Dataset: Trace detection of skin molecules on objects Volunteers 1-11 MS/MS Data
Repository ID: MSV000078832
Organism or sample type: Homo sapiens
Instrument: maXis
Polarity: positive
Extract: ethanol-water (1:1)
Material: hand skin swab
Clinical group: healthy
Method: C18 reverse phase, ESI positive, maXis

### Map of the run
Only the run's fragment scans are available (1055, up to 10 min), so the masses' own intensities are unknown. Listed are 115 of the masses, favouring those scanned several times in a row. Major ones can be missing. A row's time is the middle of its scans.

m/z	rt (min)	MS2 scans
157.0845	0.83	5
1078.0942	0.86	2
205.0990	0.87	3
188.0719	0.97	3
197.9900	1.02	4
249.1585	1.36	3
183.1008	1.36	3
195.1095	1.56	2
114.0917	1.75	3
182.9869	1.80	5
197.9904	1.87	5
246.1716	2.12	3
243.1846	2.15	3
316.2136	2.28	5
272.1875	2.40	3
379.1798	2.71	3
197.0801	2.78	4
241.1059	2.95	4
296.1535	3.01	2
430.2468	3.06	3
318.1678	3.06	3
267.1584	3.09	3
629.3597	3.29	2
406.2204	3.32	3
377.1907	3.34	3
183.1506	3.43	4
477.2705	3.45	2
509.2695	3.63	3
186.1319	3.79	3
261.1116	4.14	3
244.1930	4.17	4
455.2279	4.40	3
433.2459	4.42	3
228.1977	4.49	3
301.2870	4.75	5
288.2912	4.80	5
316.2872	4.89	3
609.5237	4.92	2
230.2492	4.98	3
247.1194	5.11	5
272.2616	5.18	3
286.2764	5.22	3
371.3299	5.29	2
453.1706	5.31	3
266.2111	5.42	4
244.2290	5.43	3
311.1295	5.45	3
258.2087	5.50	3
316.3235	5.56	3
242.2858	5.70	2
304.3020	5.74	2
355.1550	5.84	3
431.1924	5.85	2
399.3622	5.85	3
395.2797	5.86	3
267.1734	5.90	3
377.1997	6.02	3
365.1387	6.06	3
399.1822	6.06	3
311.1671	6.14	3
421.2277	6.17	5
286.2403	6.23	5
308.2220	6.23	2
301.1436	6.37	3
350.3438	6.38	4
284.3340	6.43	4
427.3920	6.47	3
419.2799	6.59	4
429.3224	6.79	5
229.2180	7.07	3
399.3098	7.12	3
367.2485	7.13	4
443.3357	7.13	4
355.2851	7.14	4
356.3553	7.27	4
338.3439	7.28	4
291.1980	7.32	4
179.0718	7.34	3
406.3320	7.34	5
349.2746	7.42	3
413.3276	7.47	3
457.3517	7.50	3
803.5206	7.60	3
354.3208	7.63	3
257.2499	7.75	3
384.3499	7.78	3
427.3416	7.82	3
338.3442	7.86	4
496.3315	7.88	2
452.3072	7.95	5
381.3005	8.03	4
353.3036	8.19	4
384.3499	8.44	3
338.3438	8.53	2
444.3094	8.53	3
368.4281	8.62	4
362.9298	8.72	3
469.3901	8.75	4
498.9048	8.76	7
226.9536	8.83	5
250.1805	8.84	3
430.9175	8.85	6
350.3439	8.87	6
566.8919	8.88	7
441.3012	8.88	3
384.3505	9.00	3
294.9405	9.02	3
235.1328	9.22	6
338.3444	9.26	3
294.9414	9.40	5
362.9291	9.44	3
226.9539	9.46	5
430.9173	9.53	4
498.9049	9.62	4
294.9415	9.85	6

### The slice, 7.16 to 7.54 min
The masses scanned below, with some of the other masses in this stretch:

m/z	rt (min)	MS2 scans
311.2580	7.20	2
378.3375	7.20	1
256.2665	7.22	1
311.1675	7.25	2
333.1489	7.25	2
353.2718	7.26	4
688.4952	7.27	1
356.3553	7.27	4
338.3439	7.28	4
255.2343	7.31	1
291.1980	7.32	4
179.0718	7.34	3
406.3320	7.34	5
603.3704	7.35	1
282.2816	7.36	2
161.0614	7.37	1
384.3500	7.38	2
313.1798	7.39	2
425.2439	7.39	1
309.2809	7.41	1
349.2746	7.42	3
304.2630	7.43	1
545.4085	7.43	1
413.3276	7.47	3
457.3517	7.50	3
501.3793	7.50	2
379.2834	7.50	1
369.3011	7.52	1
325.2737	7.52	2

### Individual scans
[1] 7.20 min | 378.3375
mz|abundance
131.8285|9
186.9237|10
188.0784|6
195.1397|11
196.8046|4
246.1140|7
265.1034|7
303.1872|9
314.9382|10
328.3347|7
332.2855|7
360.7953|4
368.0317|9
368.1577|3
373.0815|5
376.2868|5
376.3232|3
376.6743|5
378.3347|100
Best ion formula, uncertain: C22H45NNaO2+. This ion alone may not settle the call.

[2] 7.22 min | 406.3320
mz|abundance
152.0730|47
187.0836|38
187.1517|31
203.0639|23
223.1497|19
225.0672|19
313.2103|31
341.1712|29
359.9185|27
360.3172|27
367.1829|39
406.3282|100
Best ion formula, uncertain: C23H45NNaO3+. This ion alone may not settle the call. Some main peaks are unassigned, so the spectrum may be mixed.

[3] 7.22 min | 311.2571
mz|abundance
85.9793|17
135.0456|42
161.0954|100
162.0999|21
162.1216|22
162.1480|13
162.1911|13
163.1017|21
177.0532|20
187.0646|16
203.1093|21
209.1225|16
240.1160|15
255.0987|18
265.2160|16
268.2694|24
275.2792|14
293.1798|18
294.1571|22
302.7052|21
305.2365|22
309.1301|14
No confident match or formula.

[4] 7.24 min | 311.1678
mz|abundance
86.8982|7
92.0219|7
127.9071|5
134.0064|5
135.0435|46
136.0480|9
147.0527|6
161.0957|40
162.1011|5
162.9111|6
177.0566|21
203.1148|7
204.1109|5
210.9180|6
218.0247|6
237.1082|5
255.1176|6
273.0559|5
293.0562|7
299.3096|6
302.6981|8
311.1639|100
[M+H]+ of C20H22O3; best candidate, uncertain: Avobenzone, COc1ccc(C(=O)CC(=O)c2ccc(C(C)(C)C)cc2)cc1.

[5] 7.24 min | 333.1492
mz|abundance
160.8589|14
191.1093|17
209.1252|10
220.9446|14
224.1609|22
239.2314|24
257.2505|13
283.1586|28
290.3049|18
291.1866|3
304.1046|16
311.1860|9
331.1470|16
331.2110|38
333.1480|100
Comes out with scan 4, and together they fit one molecule, C20H22O3, as [M+H]+ there and [M+Na]+ here. So this ion is probably C20H22NaO3+.

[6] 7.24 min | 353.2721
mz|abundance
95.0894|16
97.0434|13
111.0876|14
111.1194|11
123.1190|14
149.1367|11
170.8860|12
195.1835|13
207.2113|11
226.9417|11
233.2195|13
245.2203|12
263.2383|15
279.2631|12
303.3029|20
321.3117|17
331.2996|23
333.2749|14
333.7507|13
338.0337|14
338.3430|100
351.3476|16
Best ion formula, uncertain: C21H37O4+. This spectrum alone may not be enough to confirm it. Some main peaks are unassigned, so the spectrum may be mixed.

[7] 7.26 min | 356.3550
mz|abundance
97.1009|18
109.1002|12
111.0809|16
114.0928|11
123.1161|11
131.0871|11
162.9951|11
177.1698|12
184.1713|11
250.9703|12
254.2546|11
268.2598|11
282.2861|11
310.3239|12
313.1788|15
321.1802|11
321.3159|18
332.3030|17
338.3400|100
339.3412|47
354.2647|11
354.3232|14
Ion formula C22H46NO2+; adduct and structure open.

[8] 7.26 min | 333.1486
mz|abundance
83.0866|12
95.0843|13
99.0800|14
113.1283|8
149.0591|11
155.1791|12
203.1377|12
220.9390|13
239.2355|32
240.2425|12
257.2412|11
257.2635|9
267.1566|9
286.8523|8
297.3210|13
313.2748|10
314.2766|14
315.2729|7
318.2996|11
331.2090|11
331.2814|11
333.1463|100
Appears at about the same time as scan 4, and the two masses fit one molecule, C20H22O3, as [M+H]+ there and [M+Na]+ here. So this ion is probably C20H22NaO3+.

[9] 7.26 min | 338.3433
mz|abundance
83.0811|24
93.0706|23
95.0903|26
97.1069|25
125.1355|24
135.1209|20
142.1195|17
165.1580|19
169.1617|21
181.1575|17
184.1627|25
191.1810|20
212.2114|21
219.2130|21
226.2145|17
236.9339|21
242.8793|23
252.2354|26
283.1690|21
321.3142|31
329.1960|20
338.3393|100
Best ion formula, uncertain: C22H44NO+. This scan alone may not settle the call. Some main peaks are unassigned, so the spectrum may be mixed.

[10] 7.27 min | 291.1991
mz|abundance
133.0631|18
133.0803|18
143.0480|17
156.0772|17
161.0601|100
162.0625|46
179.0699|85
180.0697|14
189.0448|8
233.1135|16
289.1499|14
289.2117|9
[M+H]+ of C18H26O3; best candidate, uncertain: Octinoxate, CCCCC(CC)COC(=O)C=Cc1ccc(OC)cc1. This scan alone may not settle the call. Estimated probability 0.65.
Peak assignments:
  m/z 179.0699 C10H11O3+ loss of C8H16
  m/z 161.0601 C10H9O2+ loss of C8H18O
  m/z 143.0480 C10H7O+
Ranked candidates for C18H26O3 [M+H]+:
  0.65 Octinoxate, CCCCC(CC)COC(=O)C=Cc1ccc(OC)cc1
  0.13 octyl 3-(4-methoxyphenyl)prop-2-enoate, CCCCCCCCOC(=O)C=Cc1ccc(OC)cc1
  0.22 not listed

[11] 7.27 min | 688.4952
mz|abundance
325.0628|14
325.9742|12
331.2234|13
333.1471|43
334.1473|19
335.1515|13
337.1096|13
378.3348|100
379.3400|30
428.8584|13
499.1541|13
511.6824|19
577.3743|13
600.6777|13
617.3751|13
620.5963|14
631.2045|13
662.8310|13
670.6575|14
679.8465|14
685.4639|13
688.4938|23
Tentative formulas, best first: C35H72NNaO8P+, score 0.23.

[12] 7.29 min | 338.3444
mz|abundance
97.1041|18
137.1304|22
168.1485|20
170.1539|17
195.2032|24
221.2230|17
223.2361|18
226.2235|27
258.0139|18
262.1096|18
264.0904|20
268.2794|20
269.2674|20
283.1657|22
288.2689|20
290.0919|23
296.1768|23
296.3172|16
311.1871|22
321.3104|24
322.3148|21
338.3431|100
Best ion formula, uncertain: C22H44NO+. This scan alone may not settle the call. Some main peaks are unassigned, so the spectrum may be mixed.

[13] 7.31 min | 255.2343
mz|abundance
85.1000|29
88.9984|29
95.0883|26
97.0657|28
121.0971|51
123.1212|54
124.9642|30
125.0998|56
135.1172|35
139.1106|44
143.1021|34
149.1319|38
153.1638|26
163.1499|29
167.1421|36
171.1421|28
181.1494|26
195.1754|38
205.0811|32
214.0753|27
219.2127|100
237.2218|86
Ion formula C16H31O2+; adduct and structure open. Some main peaks are unassigned, so the spectrum may be mixed.

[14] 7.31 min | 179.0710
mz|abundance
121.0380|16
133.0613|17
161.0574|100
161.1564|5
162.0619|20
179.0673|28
C10H11O3+; most likely C10H10O3 as [M+H]+. No structure assigned.

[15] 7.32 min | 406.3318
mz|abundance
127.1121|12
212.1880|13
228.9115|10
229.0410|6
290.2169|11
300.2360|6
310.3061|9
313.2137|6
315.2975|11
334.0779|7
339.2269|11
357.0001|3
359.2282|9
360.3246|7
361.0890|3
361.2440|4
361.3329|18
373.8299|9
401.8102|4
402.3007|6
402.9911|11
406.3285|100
Ion formula C23H45NNaO3+; adduct and structure open. This ion alone may not settle the call.

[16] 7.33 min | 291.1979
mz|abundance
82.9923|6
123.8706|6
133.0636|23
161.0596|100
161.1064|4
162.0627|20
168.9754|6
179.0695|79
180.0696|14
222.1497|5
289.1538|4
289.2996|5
[M+H]+ of C18H26O3; best candidate, uncertain: Octinoxate, CCCCC(CC)COC(=O)C=Cc1ccc(OC)cc1. This scan alone may not settle the call. Estimated probability 0.51.
Peak assignments:
  m/z 179.0695 C10H11O3+ loss of C8H16
  m/z 161.0596 C10H9O2+ loss of C8H18O
  m/z 133.0636 C9H9O+ loss of C9H18O2
Ranked candidates for C18H26O3 [M+H]+:
  0.51 Octinoxate, CCCCC(CC)COC(=O)C=Cc1ccc(OC)cc1
  0.18 octyl 3-(4-methoxyphenyl)prop-2-enoate, CCCCCCCCOC(=O)C=Cc1ccc(OC)cc1
  0.06 2-ethylhexyl (E)-3-[4-(hydroxymethyl)phenyl]prop-2-enoate, CCCCC(CC)COC(=O)C=Cc1ccc(CO)cc1
  0.25 not listed

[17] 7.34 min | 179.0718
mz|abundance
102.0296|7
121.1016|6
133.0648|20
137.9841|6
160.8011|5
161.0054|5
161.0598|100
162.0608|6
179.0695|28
C10H11O3+; most likely C10H10O3 as [M+H]+. No structure assigned. This scan alone may not settle the call. Estimated probability 0.92.
Peak assignments:
  m/z 179.0695 precursor
  m/z 161.0598 C10H9O2+ loss of H2O
  m/z 133.0648 C9H9O+ loss of CH2O2
Ranked candidates for C10H10O3 [M+H]+:
  0.11 2-Methoxycinnamic acid, COc1ccccc1C=CC(=O)O
  0.03 4-Methoxycinnamic acid, COc1ccc(C=CC(=O)O)cc1
  0.86 not listed

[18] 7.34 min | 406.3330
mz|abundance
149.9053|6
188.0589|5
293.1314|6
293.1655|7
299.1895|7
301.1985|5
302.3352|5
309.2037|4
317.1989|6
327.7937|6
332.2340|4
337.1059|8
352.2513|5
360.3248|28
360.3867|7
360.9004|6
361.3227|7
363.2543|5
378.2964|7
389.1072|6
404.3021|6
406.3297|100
Best ion formula, uncertain: C23H45NNaO3+. This ion alone may not settle the call.

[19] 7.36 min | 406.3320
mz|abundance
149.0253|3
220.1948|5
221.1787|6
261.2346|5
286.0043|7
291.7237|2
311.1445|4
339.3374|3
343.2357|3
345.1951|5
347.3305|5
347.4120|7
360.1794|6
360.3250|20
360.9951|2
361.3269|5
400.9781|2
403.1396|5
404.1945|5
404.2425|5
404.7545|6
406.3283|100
Ion formula C23H45NNaO3+; adduct and structure open. This ion alone may not settle the call.

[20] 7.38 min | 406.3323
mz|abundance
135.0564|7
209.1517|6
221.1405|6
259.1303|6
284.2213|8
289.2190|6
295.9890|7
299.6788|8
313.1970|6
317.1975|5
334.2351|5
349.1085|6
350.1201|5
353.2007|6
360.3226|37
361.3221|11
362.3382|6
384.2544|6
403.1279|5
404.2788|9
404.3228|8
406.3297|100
Ion formula C23H45NNaO3+; adduct and structure open. This ion alone may not settle the call.

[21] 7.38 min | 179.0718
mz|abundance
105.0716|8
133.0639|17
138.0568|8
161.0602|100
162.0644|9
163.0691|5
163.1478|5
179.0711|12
[M+H]+ of C10H10O3; best candidate, uncertain: 4-Methoxycinnamic acid, COc1ccc(C=CC(=O)O)cc1. Estimated probability 0.68.
Peak assignments:
  m/z 179.0711 precursor
  m/z 161.0602 C10H9O2+ loss of H2O
  m/z 133.0639 C9H9O+ loss of CH2O2
Ranked candidates for C10H10O3 [M+H]+:
  0.68 4-Methoxycinnamic acid, COc1ccc(C=CC(=O)O)cc1
  0.32 not listed

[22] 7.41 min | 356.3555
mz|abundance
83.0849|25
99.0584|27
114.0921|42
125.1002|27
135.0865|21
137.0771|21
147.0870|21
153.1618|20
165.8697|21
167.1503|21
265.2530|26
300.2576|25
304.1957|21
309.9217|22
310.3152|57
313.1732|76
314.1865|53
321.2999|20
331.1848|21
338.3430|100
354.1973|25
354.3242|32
Ion formula C22H46NO2+; adduct and structure open. Some main peaks are unassigned, so the spectrum may be mixed.

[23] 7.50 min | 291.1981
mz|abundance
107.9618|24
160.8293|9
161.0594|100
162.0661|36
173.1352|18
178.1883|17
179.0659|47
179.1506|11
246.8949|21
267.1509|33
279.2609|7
[M+H]+ of C18H26O3; best candidate, uncertain: Octinoxate, CCCCC(CC)COC(=O)C=Cc1ccc(OC)cc1. Some main peaks are unassigned, so the spectrum may be mixed.

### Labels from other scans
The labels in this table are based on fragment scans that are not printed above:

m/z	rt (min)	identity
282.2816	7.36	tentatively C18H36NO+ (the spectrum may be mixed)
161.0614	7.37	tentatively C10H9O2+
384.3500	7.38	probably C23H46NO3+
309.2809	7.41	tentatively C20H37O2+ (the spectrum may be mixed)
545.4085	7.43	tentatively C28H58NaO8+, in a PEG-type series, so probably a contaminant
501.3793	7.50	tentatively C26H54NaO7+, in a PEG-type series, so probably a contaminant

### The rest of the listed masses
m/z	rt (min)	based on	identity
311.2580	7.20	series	probably a PEG-type polymer or detergent, one of a series 44.026 Da apart in neutral mass
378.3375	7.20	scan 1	tentatively C22H45NNaO2+
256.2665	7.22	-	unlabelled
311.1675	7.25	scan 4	tentatively Avobenzone, C20H22O3 [M+H]+
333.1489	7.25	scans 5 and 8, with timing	probably [M+Na]+ of the molecule that gives 311.1675 (tentatively Avobenzone)
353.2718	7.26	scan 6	tentatively C21H37O4+ (the spectrum may be mixed)
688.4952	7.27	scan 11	unlabelled
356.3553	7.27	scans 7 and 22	probably C22H46NO2+
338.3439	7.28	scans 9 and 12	tentatively C22H44NO+ (the spectrum may be mixed)
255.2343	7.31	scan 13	probably C16H31O2+ (the spectrum may be mixed)
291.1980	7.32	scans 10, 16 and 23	tentatively Octinoxate, C18H26O3 [M+H]+, usually a lab contaminant
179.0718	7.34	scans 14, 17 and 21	tentatively 4-Methoxycinnamic acid, C10H10O3 [M+H]+
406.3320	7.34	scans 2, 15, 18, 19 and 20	tentatively C23H45NNaO3+ (the spectrum may be mixed)
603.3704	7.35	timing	probably [2M+Na]+ of the molecule that gives 291.1980 (tentatively Octinoxate), usually a lab contaminant
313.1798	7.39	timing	probably [M+Na]+ of the molecule that gives 291.1980 (tentatively Octinoxate), usually a lab contaminant
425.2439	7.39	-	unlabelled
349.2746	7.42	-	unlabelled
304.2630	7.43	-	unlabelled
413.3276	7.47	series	probably a PEG-type polymer or detergent, one of a series 44.026 Da apart in neutral mass
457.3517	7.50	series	probably a PEG-type polymer or detergent, one of a series 44.026 Da apart in neutral mass
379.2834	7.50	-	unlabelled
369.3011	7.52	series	probably a PEG-type polymer or detergent, one of a series 44.026 Da apart in neutral mass
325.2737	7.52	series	probably a PEG-type polymer or detergent, one of a series 44.026 Da apart in neutral mass

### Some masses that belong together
- At 7.25 min, 2 masses probably come from one molecule, tentatively Avobenzone (C20H22O3): 311.1675 [M+H]+ and 333.1489 [M+Na]+.
- At 7.32 min, 3 masses probably come from one molecule, tentatively Octinoxate (C18H26O3), usually a lab contaminant: 291.1980 [M+H]+, 313.1798 [M+Na]+ and 603.3704 [2M+Na]+.